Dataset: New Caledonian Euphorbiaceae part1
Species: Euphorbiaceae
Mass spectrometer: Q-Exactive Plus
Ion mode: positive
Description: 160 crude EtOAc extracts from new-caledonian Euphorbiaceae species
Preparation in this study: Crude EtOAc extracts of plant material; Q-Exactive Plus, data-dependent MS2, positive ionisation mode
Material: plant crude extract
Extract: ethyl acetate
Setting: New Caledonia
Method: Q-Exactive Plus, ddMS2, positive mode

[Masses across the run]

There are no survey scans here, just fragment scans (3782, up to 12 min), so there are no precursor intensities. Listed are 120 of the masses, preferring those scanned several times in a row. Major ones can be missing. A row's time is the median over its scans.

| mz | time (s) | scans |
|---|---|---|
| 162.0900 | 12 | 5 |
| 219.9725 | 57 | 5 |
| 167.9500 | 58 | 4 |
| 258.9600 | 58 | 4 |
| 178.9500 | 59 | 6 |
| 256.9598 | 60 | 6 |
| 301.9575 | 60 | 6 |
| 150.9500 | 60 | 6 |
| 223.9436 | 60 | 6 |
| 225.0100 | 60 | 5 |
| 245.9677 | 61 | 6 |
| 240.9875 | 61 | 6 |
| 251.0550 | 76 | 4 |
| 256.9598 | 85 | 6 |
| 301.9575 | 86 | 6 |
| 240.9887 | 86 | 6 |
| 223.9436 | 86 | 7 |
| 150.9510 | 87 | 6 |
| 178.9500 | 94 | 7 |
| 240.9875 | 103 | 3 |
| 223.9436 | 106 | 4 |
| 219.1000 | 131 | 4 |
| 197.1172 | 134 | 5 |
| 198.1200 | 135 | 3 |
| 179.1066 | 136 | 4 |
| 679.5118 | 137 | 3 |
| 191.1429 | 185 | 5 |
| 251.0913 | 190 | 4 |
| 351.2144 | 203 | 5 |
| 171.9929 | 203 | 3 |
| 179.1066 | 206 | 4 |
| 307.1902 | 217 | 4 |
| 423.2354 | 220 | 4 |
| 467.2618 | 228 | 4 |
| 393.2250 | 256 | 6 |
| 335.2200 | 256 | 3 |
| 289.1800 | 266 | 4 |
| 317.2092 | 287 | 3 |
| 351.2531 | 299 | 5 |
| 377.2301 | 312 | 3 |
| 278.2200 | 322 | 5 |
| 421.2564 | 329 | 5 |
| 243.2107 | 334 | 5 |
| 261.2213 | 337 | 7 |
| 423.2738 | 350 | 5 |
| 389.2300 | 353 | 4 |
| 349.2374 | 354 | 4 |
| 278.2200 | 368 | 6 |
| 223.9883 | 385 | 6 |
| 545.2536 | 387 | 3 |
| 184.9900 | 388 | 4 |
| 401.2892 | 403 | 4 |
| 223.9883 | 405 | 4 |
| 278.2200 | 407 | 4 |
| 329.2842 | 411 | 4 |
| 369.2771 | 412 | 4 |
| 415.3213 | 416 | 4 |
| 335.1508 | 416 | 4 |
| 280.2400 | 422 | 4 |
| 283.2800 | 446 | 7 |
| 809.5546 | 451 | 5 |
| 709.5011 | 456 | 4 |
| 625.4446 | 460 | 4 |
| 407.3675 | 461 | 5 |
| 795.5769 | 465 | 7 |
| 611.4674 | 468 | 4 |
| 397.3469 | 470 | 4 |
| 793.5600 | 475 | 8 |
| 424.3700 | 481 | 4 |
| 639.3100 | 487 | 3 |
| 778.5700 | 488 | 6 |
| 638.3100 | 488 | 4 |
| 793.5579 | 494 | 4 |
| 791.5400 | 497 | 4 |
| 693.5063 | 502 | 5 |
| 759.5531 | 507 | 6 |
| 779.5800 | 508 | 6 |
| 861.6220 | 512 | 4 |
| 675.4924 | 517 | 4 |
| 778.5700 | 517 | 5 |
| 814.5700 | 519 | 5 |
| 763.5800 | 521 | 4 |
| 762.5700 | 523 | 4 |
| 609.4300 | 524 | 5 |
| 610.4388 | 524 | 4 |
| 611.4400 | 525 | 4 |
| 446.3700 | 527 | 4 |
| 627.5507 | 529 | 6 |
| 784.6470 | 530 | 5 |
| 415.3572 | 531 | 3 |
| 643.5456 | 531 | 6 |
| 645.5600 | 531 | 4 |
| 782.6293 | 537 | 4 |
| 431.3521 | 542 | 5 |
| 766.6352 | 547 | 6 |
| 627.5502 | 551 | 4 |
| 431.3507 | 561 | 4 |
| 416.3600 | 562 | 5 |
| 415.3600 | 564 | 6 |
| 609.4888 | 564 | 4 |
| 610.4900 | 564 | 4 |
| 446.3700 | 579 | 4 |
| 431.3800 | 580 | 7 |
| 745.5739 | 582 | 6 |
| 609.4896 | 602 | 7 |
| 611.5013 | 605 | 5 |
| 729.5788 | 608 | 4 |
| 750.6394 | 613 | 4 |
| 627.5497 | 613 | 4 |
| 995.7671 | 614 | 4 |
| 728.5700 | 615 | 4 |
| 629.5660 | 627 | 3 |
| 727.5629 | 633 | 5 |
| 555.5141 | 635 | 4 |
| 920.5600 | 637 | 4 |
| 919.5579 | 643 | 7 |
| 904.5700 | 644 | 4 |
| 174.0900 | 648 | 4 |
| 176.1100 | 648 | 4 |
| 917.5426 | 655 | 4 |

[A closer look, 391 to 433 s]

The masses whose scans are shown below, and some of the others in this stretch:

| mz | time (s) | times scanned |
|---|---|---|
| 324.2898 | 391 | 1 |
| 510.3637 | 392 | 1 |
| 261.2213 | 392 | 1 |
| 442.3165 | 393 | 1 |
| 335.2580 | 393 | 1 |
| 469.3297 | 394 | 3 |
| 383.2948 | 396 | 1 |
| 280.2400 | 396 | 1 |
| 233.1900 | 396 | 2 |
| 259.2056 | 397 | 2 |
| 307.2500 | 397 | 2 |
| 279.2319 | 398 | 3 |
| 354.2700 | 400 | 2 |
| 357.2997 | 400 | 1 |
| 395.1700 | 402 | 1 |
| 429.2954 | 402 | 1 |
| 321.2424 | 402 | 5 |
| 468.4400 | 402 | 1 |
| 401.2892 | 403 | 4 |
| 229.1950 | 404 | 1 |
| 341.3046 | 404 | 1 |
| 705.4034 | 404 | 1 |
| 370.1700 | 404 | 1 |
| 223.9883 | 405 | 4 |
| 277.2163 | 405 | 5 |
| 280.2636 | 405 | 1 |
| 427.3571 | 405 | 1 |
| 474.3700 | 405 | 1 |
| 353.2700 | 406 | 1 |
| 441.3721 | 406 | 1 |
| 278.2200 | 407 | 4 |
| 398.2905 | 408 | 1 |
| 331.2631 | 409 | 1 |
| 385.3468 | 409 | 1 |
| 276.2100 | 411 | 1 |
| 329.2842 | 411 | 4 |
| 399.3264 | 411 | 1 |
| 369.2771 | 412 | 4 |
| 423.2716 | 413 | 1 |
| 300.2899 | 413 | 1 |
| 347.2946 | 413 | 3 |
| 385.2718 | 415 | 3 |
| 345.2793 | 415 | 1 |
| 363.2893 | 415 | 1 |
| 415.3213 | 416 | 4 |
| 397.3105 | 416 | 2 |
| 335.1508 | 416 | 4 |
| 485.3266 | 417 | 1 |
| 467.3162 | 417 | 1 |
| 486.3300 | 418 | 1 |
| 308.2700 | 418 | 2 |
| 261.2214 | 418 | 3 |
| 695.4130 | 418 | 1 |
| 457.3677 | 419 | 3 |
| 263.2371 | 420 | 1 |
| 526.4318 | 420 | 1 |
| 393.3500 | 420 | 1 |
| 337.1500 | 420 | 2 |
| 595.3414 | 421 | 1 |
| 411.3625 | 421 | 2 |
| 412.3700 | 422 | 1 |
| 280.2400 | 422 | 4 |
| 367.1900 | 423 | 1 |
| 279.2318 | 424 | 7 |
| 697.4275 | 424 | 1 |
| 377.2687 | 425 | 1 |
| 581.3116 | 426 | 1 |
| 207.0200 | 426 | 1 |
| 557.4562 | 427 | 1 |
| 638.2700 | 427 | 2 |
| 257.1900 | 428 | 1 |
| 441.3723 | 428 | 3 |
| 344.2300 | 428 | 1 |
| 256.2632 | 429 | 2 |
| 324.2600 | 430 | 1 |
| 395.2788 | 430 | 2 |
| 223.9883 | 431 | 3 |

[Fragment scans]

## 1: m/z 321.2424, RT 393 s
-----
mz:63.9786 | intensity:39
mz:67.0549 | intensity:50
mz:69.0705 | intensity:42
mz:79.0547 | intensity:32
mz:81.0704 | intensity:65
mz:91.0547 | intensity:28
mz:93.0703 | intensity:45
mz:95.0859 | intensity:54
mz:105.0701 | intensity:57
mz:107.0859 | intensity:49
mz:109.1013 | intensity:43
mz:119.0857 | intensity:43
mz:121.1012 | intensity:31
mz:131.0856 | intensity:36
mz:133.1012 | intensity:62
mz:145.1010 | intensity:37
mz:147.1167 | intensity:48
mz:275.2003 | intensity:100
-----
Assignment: C20H33O3+ fits the precursor's mass; [M+H]+ of C20H32O3. Structure not assigned.
Peak formulas, by exact mass: 275.2003: C18H27O2+; 131.0856: C10H11+; 119.0857: C9H11+; 109.1013: C8H13+; 107.0859: C8H11+; 105.0701: C8H9+; 95.0859: C7H11+; 93.0703: C7H9+; 91.0547: C7H7+; 81.0704: C6H9+; 79.0547: C6H7+; 69.0705: C5H9+; 67.0549: C5H7+

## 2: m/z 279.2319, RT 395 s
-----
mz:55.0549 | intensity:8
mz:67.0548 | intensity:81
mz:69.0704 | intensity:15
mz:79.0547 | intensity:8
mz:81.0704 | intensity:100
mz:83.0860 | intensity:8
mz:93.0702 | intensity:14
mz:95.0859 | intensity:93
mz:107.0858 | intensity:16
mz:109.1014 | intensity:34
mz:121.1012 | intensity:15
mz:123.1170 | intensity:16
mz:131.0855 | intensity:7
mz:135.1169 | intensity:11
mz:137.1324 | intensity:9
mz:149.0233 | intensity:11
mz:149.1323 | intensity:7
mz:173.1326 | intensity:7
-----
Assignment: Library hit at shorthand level: FA 18:2;O | C18H32O3 | [M+H-H2O]+.
Peak formulas, by exact mass: 149.1323: C11H17+; 137.1324: C10H17+; 131.0855: C10H11+; 123.1170: C9H15+; 109.1014: C8H13+; 107.0858: C8H11+; 95.0859: C7H11+; 93.0702: C7H9+; 83.0860: C6H11+; 81.0704: C6H9+; 79.0547: C6H7+; 69.0704: C5H9+; 67.0548: C5H7+; 55.0549: C4H7+

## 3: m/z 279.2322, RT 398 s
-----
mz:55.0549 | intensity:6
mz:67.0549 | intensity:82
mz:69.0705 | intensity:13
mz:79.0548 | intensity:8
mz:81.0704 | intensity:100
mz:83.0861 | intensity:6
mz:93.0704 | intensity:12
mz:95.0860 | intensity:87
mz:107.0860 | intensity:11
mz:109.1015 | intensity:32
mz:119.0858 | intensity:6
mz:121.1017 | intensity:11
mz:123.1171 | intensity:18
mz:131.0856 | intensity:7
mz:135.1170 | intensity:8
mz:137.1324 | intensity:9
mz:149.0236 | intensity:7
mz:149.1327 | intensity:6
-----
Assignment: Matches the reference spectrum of FA 18:3: C18H30O2, ion [M+H]+.
Peak formulas, by exact mass: 149.1327: C11H17+; 137.1324: C10H17+; 131.0856: C10H11+; 123.1171: C9H15+; 119.0858: C9H11+; 109.1015: C8H13+; 107.0860: C8H11+; 95.0860: C7H11+; 93.0704: C7H9+; 83.0861: C6H11+; 81.0704: C6H9+; 79.0548: C6H7+; 69.0705: C5H9+; 67.0549: C5H7+; 55.0549: C4H7+

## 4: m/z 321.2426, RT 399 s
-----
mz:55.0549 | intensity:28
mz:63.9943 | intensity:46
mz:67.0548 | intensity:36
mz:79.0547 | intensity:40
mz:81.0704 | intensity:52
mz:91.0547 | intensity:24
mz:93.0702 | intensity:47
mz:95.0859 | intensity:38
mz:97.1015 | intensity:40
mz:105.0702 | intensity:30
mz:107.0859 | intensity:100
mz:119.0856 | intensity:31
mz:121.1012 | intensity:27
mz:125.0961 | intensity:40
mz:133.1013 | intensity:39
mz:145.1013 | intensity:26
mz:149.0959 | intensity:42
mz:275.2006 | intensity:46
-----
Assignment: [M+H]+ of C20H32O3. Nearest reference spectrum 5-(1,2,4a,5-tetramethyl-7-oxo-3,4,8,8a-tetrahydro-2H-naphthalen-1-yl)-3-methylpentanoic acid, CC1=CC(=O)CC2C1(C)CCC(C)C2(C)CCC(C)CC(=O)O; the fit is partial, so an isomer is as likely. (Prenol lipids).
Peak formulas, by exact mass: 149.0959: C10H13O+; 119.0856: C9H11+; 107.0859: C8H11+; 105.0702: C8H9+; 97.1015: C7H13+; 95.0859: C7H11+; 93.0702: C7H9+; 91.0547: C7H7+; 81.0704: C6H9+; 79.0547: C6H7+; 67.0548: C5H7+; 55.0549: C4H7+

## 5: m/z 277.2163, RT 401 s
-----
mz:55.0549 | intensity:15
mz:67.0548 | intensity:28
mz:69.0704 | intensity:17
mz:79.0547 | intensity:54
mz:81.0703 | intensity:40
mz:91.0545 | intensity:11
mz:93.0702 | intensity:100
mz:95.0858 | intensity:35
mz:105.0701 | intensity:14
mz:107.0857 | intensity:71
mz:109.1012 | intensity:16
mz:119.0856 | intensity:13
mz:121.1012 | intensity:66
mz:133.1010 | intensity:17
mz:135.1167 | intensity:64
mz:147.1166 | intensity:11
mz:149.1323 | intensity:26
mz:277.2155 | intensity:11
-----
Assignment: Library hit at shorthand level: FA 18:3;O | C18H30O3 | [M+H-H2O]+. The places of the oxygens and of any double bond are not determined.
Peak formulas, by exact mass: 277.2155: C18H29O2+ precursor; 149.1323: C11H17+; 119.0856: C9H11+; 109.1012: C8H13+; 107.0857: C8H11+; 105.0701: C8H9+; 95.0858: C7H11+; 93.0702: C7H9+; 91.0545: C7H7+; 81.0703: C6H9+; 79.0547: C6H7+; 69.0704: C5H9+; 67.0548: C5H7+; 55.0549: C4H7+

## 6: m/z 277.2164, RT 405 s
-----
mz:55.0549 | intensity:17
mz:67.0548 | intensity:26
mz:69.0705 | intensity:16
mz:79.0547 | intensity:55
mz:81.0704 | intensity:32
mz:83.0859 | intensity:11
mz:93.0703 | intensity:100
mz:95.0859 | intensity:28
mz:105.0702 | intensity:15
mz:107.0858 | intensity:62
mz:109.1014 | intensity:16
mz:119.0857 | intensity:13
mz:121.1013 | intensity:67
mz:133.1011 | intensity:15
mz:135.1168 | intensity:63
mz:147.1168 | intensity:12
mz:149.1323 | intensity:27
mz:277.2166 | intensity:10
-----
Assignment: FA 18:3;O, C18H30O3, [M+H-H2O]+ (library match). Class: fatty acid.
Peak formulas, by exact mass: 277.2166: C18H29O2+ precursor; 149.1323: C11H17+; 119.0857: C9H11+; 109.1014: C8H13+; 107.0858: C8H11+; 105.0702: C8H9+; 95.0859: C7H11+; 93.0703: C7H9+; 83.0859: C6H11+; 81.0704: C6H9+; 79.0547: C6H7+; 69.0705: C5H9+; 67.0548: C5H7+; 55.0549: C4H7+

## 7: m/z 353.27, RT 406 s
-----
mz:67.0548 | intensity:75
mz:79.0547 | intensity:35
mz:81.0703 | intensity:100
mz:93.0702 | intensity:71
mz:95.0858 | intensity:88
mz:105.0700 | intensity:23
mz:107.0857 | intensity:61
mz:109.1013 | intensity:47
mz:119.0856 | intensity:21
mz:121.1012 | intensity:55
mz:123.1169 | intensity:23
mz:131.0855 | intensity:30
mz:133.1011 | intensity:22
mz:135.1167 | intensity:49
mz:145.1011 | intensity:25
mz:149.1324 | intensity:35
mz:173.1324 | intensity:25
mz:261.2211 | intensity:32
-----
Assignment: Lipid MG 18:3 (C21H36O4, [M+H]+), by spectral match. Double-bond position and branching are not determined. Compound class: monoacylglycerol.
Peak formulas, by exact mass: 261.2211: C18H29O+; 173.1324: C13H17+; 149.1324: C11H17+; 131.0855: C10H11+; 123.1169: C9H15+; 119.0856: C9H11+; 109.1013: C8H13+; 107.0857: C8H11+; 105.0700: C8H9+; 95.0858: C7H11+; 93.0702: C7H9+; 81.0703: C6H9+; 79.0547: C6H7+; 67.0548: C5H7+

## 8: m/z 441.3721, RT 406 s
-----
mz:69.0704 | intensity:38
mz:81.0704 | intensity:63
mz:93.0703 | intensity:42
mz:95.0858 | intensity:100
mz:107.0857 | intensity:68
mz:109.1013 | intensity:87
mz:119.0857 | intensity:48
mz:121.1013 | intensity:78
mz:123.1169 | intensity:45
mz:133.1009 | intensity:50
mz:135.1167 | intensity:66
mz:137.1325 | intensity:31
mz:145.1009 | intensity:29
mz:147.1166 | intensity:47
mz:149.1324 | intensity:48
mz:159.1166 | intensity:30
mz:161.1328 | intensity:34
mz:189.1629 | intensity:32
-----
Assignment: Neutral formula C30H48O2 ([M+H]+); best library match 22-Hydoxy-2-hopen-1-one, SMILES CC(C)(O)C1CCC2(C)C1CCC1(C)C2CCC2C3(C)C(=O)C=CC(C)(C)C3CCC21C.
Peak formulas, by exact mass: 161.1328: C12H17+; 159.1166: C12H15+; 149.1324: C11H17+; 137.1325: C10H17+; 123.1169: C9H15+; 119.0857: C9H11+; 109.1013: C8H13+; 107.0857: C8H11+; 95.0858: C7H11+; 93.0703: C7H9+; 81.0704: C6H9+; 69.0704: C5H9+

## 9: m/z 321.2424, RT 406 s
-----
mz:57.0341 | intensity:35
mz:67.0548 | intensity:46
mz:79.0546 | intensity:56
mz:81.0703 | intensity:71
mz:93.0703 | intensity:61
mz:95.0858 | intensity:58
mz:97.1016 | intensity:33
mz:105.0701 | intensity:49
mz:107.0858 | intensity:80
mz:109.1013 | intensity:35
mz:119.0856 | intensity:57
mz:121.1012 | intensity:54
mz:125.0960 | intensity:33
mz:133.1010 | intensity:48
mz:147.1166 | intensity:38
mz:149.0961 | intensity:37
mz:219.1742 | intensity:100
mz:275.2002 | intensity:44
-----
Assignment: C20H33O3+ fits the precursor's mass; [M+H]+ of C20H32O3. Structure not assigned.
Peak formulas, by exact mass: 275.2002: C18H27O2+; 219.1742: C15H23O+; 149.0961: C10H13O+; 125.0960: C8H13O+; 119.0856: C9H11+; 109.1013: C8H13+; 107.0858: C8H11+; 105.0701: C8H9+; 97.1016: C7H13+; 95.0858: C7H11+; 93.0703: C7H9+; 81.0703: C6H9+; 79.0546: C6H7+; 67.0548: C5H7+; 57.0341: C3H5O+

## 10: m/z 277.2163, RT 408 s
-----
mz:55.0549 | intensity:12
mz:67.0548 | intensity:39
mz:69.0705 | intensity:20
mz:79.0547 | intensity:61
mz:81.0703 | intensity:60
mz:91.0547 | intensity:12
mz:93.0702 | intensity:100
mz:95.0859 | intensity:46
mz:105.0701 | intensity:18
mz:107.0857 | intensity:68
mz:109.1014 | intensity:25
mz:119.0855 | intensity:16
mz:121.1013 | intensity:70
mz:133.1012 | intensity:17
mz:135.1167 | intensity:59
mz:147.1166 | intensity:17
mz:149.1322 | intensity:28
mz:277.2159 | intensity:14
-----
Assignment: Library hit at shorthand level: FA 18:3;O | C18H30O3 | [M+H-H2O]+. The places of the oxygens and of any double bond are not determined. Belongs to fatty acid.
Peak formulas, by exact mass: 277.2159: C18H29O2+ precursor; 149.1322: C11H17+; 119.0855: C9H11+; 109.1014: C8H13+; 107.0857: C8H11+; 105.0701: C8H9+; 95.0859: C7H11+; 93.0702: C7H9+; 91.0547: C7H7+; 81.0703: C6H9+; 79.0547: C6H7+; 69.0705: C5H9+; 67.0548: C5H7+; 55.0549: C4H7+

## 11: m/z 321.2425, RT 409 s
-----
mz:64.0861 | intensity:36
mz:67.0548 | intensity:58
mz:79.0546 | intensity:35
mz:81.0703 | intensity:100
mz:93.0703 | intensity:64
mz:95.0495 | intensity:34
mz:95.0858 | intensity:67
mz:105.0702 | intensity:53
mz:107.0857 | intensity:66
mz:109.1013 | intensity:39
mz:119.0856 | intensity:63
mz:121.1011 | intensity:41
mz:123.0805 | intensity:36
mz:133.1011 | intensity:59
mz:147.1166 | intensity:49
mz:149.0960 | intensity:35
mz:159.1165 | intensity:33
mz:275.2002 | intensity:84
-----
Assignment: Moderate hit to 5-(1,2,4a,5-tetramethyl-7-oxo-3,4,8,8a-tetrahydro-2H-naphthalen-1-yl)-3-methylpentanoic acid, CC1=CC(=O)CC2C1(C)CCC(C)C2(C)CCC(C)CC(=O)O; C20H32O3 as [M+H]+. The formula is firmer than the structure.
Peak formulas, by exact mass: 159.1165: C12H15+; 149.0960: C10H13O+; 123.0805: C8H11O+; 119.0856: C9H11+; 109.1013: C8H13+; 107.0857: C8H11+; 105.0702: C8H9+; 95.0858: C7H11+; 95.0495: C6H7O+; 93.0703: C7H9+; 81.0703: C6H9+; 79.0546: C6H7+; 67.0548: C5H7+

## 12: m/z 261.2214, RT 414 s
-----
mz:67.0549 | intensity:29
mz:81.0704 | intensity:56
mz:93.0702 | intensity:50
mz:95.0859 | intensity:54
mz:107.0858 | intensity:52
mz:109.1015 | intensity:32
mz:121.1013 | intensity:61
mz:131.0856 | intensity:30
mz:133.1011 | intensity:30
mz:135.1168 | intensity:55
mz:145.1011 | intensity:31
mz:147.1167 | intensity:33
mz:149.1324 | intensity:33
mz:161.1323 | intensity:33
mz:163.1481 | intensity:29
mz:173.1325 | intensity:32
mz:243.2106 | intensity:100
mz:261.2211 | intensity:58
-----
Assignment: FA 18:3, C18H30O2, [M+H-H2O]+ (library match). Compound class: fatty acid.
Peak formulas, by exact mass: 261.2211: C18H29O+ precursor; 243.2106: C18H27+; 173.1325: C13H17+; 163.1481: C12H19+; 161.1323: C12H17+; 149.1324: C11H17+; 131.0856: C10H11+; 109.1015: C8H13+; 107.0858: C8H11+; 95.0859: C7H11+; 93.0702: C7H9+; 81.0704: C6H9+; 67.0549: C5H7+

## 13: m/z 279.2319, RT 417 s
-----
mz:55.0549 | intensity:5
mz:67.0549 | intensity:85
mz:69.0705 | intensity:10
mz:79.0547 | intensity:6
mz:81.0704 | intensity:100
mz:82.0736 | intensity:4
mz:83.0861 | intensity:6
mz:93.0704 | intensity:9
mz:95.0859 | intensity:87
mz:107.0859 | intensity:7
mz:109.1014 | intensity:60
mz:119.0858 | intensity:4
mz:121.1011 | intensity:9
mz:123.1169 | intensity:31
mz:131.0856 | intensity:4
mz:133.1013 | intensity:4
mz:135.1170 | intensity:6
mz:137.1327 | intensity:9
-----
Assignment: FA 18:3, C18H30O2, [M+H]+ (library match). The chain is known only by its carbons and double bonds.
Peak formulas, by exact mass: 137.1327: C10H17+; 131.0856: C10H11+; 123.1169: C9H15+; 119.0858: C9H11+; 109.1014: C8H13+; 107.0859: C8H11+; 95.0859: C7H11+; 93.0704: C7H9+; 83.0861: C6H11+; 81.0704: C6H9+; 79.0547: C6H7+; 69.0705: C5H9+; 67.0549: C5H7+; 55.0549: C4H7+

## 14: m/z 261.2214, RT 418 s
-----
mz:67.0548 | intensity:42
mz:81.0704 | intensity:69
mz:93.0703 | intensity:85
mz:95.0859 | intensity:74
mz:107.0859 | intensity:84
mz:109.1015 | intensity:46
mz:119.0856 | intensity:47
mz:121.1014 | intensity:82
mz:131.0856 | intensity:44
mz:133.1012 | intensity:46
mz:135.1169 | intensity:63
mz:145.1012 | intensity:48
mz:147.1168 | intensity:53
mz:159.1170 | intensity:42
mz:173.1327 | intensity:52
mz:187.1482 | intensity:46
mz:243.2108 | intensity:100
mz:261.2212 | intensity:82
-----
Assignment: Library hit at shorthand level: FA 18:3 | C18H30O2 | [M+H-H2O]+.
Peak formulas, by exact mass: 261.2212: C18H29O+ precursor; 243.2108: C18H27+; 187.1482: C14H19+; 173.1327: C13H17+; 159.1170: C12H15+; 131.0856: C10H11+; 119.0856: C9H11+; 109.1015: C8H13+; 107.0859: C8H11+; 95.0859: C7H11+; 93.0703: C7H9+; 81.0704: C6H9+; 67.0548: C5H7+

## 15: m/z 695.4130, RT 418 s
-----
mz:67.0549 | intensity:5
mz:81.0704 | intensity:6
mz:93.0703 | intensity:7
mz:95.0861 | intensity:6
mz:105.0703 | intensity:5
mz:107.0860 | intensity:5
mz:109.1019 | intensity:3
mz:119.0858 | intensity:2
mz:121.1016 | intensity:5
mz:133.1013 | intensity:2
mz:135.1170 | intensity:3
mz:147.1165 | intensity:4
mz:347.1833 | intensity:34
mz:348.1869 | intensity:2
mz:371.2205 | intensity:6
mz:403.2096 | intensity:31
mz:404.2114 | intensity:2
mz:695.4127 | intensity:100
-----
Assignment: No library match. No confident formula. By mass alone: 119.0858 C9H11+, 109.1019 C8H13+, 107.0860 C8H11+, 105.0703 C8H9+, 95.0861 C7H11+, 93.0703 C7H9+, 81.0704 C6H9+, 67.0549 C5H7+.

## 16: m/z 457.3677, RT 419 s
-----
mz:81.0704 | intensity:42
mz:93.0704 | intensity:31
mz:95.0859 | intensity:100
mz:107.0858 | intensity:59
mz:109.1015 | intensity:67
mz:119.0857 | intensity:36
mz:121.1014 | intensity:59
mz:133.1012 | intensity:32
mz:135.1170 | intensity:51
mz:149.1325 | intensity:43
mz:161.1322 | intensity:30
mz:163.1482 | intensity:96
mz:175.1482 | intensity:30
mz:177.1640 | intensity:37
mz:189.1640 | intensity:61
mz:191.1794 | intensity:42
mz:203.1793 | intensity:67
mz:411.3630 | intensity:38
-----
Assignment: Ursolic acid, C30H48O3, [M+H]+, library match (level 2). SMILES CC1CCC2(C(=O)O)CCC3(C)C(=CCC4C5(C)CCC(O)C(C)(C)C5CCC43C)C2C1C.
Peak formulas, by exact mass: 411.3630: C29H47O+; 203.1793: C15H23+; 191.1794: C14H23+; 189.1640: C14H21+; 177.1640: C13H21+; 175.1482: C13H19+; 163.1482: C12H19+; 161.1322: C12H17+; 149.1325: C11H17+; 119.0857: C9H11+; 109.1015: C8H13+; 107.0858: C8H11+; 95.0859: C7H11+; 93.0704: C7H9+; 81.0704: C6H9+

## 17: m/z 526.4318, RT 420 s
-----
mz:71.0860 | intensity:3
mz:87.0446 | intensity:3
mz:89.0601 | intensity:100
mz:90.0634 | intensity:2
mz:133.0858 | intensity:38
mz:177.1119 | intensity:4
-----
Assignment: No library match. No confident formula. By mass alone: 89.0601 C4H9O2+. Possible markers: 89.0601 (polyethylene glycol unit).

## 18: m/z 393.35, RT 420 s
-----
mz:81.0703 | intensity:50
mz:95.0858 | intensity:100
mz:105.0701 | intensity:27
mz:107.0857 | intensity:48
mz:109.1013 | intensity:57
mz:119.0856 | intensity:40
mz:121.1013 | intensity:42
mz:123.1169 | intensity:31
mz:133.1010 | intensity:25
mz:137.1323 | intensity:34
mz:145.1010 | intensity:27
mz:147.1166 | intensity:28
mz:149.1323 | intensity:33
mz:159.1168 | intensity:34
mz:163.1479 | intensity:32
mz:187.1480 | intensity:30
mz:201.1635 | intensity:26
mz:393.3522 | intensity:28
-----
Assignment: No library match. No confident formula. By mass alone: 163.1479 C12H19+, 159.1168 C12H15+, 149.1323 C11H17+, 137.1323 C10H17+, 123.1169 C9H15+, 119.0856 C9H11+, 109.1013 C8H13+, 107.0857 C8H11+, 105.0701 C8H9+, 95.0858 C7H11+, 81.0703 C6H9+.

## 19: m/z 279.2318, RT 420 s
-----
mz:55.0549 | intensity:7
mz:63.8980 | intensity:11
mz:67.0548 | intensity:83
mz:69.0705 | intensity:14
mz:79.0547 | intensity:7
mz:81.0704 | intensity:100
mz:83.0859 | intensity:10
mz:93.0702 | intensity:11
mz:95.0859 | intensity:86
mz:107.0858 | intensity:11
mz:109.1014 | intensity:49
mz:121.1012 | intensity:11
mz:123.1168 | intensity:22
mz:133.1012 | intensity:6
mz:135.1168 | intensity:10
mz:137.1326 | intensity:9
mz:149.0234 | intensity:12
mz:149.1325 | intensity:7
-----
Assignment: C18H32O3, seen as [M+H-H2O]+: FA 18:2;O. (fatty acid).
Peak formulas, by exact mass: 149.1325: C11H17+; 137.1326: C10H17+; 123.1168: C9H15+; 109.1014: C8H13+; 107.0858: C8H11+; 95.0859: C7H11+; 93.0702: C7H9+; 83.0859: C6H11+; 81.0704: C6H9+; 79.0547: C6H7+; 69.0705: C5H9+; 67.0548: C5H7+; 55.0549: C4H7+

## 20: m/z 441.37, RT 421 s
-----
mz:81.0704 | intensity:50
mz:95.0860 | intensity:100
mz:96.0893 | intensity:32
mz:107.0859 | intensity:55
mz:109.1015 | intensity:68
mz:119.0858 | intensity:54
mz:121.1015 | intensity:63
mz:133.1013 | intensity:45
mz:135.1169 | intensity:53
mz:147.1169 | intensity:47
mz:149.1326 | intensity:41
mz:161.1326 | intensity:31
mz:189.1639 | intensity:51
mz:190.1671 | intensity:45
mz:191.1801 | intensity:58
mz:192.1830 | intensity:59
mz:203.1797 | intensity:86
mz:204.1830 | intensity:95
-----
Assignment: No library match. No confident formula. By mass alone: 161.1326 C12H17+, 149.1326 C11H17+, 119.0858 C9H11+, 109.1015 C8H13+, 107.0859 C8H11+, 95.0860 C7H11+, 81.0704 C6H9+.

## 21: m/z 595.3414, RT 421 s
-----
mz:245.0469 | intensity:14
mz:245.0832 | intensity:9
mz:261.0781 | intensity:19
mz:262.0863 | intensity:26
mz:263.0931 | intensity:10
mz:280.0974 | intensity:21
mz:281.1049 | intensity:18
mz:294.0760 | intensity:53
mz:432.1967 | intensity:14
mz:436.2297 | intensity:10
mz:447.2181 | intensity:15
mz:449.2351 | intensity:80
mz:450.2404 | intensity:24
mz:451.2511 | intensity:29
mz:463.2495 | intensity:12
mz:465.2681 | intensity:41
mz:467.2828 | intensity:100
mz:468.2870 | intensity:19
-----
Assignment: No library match. No confident formula.

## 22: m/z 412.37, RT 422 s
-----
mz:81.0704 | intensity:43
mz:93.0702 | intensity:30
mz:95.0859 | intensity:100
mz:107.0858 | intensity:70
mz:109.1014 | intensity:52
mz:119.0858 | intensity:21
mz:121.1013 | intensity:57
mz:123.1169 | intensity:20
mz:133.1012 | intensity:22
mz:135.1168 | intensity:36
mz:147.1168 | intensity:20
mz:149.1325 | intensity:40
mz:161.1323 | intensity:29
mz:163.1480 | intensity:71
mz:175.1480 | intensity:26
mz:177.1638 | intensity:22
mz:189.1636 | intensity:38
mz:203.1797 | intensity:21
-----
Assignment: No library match. No confident formula. By mass alone: 163.1480 C12H19+, 161.1323 C12H17+, 149.1325 C11H17+, 123.1169 C9H15+, 119.0858 C9H11+, 109.1014 C8H13+, 107.0858 C8H11+, 95.0859 C7H11+, 93.0702 C7H9+, 81.0704 C6H9+.

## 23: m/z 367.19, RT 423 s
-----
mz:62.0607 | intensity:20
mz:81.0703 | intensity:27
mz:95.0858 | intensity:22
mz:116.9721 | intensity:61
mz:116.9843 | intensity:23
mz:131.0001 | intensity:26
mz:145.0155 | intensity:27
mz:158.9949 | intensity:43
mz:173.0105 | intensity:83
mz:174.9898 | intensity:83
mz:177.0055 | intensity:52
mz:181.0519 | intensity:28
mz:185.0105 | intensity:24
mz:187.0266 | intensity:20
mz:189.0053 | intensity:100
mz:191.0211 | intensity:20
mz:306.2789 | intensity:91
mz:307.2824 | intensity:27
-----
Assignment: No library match. No confident formula. By mass alone: 95.0858 C7H11+, 81.0703 C6H9+, 62.0607 C2H8NO+.

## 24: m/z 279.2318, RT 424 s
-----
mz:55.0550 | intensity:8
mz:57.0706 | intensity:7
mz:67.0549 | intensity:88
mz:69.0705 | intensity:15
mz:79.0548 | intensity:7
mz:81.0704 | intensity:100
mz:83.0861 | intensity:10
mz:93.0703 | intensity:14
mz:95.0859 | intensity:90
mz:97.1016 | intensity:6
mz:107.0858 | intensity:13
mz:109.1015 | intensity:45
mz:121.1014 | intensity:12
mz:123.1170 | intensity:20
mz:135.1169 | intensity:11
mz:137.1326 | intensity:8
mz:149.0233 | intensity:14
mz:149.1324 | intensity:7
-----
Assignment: FA 18:2;O, C18H32O3, [M+H-H2O]+ (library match). Only the carbons, unsaturation and extra oxygens of the chain are known.
Peak formulas, by exact mass: 149.1324: C11H17+; 137.1326: C10H17+; 123.1170: C9H15+; 109.1015: C8H13+; 107.0858: C8H11+; 97.1016: C7H13+; 95.0859: C7H11+; 93.0703: C7H9+; 83.0861: C6H11+; 81.0704: C6H9+; 79.0548: C6H7+; 69.0705: C5H9+; 67.0549: C5H7+; 57.0706: C4H9+; 55.0550: C4H7+

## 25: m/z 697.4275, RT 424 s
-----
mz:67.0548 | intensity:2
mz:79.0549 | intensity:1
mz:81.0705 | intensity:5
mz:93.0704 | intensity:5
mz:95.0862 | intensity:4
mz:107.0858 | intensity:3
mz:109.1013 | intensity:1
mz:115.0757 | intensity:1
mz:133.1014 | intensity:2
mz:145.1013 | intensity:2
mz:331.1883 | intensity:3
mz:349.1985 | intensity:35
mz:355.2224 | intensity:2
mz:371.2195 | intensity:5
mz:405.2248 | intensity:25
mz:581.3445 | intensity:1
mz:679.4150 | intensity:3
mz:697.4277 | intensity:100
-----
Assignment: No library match. No confident formula. By mass alone: 107.0858 C8H11+, 95.0862 C7H11+, 93.0704 C7H9+, 81.0705 C6H9+.

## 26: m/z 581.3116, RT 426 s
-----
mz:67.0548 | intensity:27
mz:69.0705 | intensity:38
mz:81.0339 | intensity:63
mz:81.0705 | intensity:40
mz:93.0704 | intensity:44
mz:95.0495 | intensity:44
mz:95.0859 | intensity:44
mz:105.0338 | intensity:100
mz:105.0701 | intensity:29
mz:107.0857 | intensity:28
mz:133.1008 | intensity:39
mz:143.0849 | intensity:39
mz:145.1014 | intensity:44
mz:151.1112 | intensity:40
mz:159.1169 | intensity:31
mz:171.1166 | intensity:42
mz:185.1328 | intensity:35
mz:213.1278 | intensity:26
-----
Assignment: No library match. No confident formula. By mass alone: 171.1166 C13H15+, 159.1169 C12H15+, 107.0857 C8H11+, 105.0701 C8H9+, 95.0859 C7H11+, 95.0495 C6H7O+, 93.0704 C7H9+, 81.0705 C6H9+, 81.0339 C5H5O+, 69.0705 C5H9+, 67.0548 C5H7+.

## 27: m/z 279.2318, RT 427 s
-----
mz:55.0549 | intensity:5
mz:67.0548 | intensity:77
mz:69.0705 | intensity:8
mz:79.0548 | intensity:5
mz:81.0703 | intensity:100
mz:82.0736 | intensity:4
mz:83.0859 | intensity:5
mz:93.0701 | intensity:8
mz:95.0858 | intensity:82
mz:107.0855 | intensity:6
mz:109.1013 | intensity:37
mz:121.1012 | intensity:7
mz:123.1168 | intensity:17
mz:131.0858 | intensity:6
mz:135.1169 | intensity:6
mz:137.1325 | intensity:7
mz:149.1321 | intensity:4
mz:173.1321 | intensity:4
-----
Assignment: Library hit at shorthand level: FA 18:2;O | C18H32O3 | [M+H-H2O]+.
Peak formulas, by exact mass: 149.1321: C11H17+; 137.1325: C10H17+; 131.0858: C10H11+; 123.1168: C9H15+; 109.1013: C8H13+; 107.0855: C8H11+; 95.0858: C7H11+; 93.0701: C7H9+; 83.0859: C6H11+; 81.0703: C6H9+; 79.0548: C6H7+; 69.0705: C5H9+; 67.0548: C5H7+; 55.0549: C4H7+

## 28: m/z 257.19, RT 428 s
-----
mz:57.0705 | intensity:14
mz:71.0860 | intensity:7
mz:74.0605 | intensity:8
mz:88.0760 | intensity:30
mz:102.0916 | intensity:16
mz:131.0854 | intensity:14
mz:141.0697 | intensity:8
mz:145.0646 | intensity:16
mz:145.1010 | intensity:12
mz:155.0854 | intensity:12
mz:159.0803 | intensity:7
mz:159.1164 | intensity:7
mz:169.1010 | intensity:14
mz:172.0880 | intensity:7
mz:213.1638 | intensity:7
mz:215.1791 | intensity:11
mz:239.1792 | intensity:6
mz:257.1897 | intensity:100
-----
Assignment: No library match. No confident formula. By mass alone: 169.1010 C13H13+, 155.0854 C12H11+, 141.0697 C11H9+, 131.0854 C10H11+, 71.0860 C5H11+, 57.0705 C4H9+.

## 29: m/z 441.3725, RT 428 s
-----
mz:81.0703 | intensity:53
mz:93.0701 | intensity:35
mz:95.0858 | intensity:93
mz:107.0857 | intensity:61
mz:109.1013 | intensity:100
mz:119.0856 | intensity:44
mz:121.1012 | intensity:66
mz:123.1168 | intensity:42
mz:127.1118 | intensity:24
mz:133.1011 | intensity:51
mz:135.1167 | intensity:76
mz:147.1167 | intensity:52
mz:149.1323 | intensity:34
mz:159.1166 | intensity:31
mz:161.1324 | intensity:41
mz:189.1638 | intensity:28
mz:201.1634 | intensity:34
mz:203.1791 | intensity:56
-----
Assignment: Level 2: 22-Hydoxy-2-hopen-1-one | C30H48O2 | [M+H]+ | CC(C)(O)C1CCC2(C)C1CCC1(C)C2CCC2C3(C)C(=O)C=CC(C)(C)C3CCC21C.
Peak formulas, by exact mass: 203.1791: C15H23+; 201.1634: C15H21+; 189.1638: C14H21+; 161.1324: C12H17+; 159.1166: C12H15+; 149.1323: C11H17+; 123.1168: C9H15+; 119.0856: C9H11+; 109.1013: C8H13+; 107.0857: C8H11+; 95.0858: C7H11+; 93.0701: C7H9+; 81.0703: C6H9+

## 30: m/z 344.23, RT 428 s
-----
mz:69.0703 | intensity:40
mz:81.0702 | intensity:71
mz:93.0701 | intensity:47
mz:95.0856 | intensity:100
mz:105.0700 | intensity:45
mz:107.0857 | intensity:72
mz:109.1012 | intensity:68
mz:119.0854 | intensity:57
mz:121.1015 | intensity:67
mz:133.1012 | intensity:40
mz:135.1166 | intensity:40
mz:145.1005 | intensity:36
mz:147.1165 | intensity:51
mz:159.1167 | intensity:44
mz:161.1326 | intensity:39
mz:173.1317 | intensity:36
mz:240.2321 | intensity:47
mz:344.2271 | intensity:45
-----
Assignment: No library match. No confident formula. By mass alone: 161.1326 C12H17+, 159.1167 C12H15+, 119.0854 C9H11+, 109.1012 C8H13+, 107.0857 C8H11+, 105.0700 C8H9+, 95.0856 C7H11+, 93.0701 C7H9+, 81.0702 C6H9+, 69.0703 C5H9+.

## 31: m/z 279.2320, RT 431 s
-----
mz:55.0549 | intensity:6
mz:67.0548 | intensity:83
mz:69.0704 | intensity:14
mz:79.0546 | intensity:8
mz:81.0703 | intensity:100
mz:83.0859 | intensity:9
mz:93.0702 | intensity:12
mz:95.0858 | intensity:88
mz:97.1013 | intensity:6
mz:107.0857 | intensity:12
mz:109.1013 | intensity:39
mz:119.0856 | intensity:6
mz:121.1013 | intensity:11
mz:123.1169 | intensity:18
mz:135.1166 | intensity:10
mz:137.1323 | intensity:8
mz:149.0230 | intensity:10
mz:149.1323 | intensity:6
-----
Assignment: Lipid FA 18:2;O (C18H32O3, [M+H-H2O]+), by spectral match. The places of the oxygens and of any double bond are not determined.
Peak formulas, by exact mass: 149.1323: C11H17+; 137.1323: C10H17+; 123.1169: C9H15+; 119.0856: C9H11+; 109.1013: C8H13+; 107.0857: C8H11+; 97.1013: C7H13+; 95.0858: C7H11+; 93.0702: C7H9+; 83.0859: C6H11+; 81.0703: C6H9+; 79.0546: C6H7+; 69.0704: C5H9+; 67.0548: C5H7+; 55.0549: C4H7+

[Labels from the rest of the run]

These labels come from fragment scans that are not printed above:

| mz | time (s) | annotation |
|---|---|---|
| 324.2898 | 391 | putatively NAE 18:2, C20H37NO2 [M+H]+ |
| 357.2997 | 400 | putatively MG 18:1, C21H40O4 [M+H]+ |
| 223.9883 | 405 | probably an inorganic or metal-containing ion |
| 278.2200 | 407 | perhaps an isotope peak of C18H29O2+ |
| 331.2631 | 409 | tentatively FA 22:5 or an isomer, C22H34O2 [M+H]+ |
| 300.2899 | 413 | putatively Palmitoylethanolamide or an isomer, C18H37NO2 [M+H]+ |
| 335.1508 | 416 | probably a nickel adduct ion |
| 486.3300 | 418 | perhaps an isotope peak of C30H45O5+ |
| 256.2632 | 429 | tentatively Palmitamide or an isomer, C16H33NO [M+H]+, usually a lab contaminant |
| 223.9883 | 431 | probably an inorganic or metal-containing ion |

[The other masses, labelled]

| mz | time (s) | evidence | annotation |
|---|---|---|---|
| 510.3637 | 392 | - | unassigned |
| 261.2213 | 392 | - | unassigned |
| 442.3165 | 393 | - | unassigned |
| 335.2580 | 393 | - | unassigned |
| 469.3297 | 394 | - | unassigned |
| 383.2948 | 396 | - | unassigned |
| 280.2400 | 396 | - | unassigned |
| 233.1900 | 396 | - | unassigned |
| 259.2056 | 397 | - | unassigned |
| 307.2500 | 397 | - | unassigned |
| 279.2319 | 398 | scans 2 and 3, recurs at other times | putatively FA 18:2;O, C18H32O3 [M+H-H2O]+ (perhaps background, or a peak's tail) |
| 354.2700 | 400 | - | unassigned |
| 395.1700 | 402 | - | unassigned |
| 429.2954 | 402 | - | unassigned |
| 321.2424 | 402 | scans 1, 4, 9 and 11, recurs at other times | tentatively 5-(1,2,4a,5-tetramethyl-7-oxo-3,4,8,8a-tetrahydro-2H-naphthalen-1-yl)-3-methylpentanoic acid or an isomer, C20H32O3 [M+H]+ (perhaps background, or a peak's tail) |
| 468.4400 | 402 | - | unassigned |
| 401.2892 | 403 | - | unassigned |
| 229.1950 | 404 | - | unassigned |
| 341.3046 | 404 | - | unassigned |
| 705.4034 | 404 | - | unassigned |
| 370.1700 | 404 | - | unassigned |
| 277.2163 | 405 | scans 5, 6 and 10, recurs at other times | putatively FA 18:3;O, C18H30O3 [M+H-H2O]+ (perhaps background, or a peak's tail) |
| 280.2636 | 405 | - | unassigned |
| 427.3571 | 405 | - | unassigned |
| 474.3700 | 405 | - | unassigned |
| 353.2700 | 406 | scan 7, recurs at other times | putatively MG 18:3, C21H36O4 [M+H]+ (perhaps background, or a peak's tail) |
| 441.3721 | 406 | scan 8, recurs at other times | putatively 22-Hydoxy-2-hopen-1-one, C30H48O2 [M+H]+ (perhaps background, or a peak's tail) |
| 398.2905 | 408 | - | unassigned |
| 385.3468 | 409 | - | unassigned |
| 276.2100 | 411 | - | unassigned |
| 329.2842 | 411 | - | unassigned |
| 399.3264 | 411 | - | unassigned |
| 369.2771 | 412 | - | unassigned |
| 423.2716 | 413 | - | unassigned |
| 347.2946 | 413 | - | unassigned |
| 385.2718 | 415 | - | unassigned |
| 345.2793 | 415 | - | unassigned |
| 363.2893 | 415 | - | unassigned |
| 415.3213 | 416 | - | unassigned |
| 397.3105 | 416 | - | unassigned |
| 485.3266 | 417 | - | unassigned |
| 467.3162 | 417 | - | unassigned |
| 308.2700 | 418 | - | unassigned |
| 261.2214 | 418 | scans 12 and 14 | putatively FA 18:3, C18H30O2 [M+H-H2O]+ |
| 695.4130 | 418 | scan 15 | unassigned |
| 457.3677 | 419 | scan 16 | putatively Ursolic acid, C30H48O3 [M+H]+ |
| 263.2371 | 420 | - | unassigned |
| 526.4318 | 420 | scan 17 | unassigned |
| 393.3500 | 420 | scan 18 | unassigned |
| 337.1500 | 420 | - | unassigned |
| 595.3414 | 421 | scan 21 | unassigned |
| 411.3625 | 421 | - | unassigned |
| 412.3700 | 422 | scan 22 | unassigned |
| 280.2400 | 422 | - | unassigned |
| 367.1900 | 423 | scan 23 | unassigned |
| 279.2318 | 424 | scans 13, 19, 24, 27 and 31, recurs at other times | putatively FA 18:3, C18H30O2 [M+H]+ (perhaps background, or a peak's tail) |
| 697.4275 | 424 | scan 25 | unassigned |
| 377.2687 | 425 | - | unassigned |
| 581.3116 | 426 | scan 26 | unassigned |
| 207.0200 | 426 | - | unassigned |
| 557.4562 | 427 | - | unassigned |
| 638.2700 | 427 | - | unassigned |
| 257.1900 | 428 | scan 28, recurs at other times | unassigned (perhaps background, or a peak's tail) |
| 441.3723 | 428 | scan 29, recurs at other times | putatively 22-Hydoxy-2-hopen-1-one, C30H48O2 [M+H]+ (perhaps background, or a peak's tail) |
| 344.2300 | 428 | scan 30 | unassigned |
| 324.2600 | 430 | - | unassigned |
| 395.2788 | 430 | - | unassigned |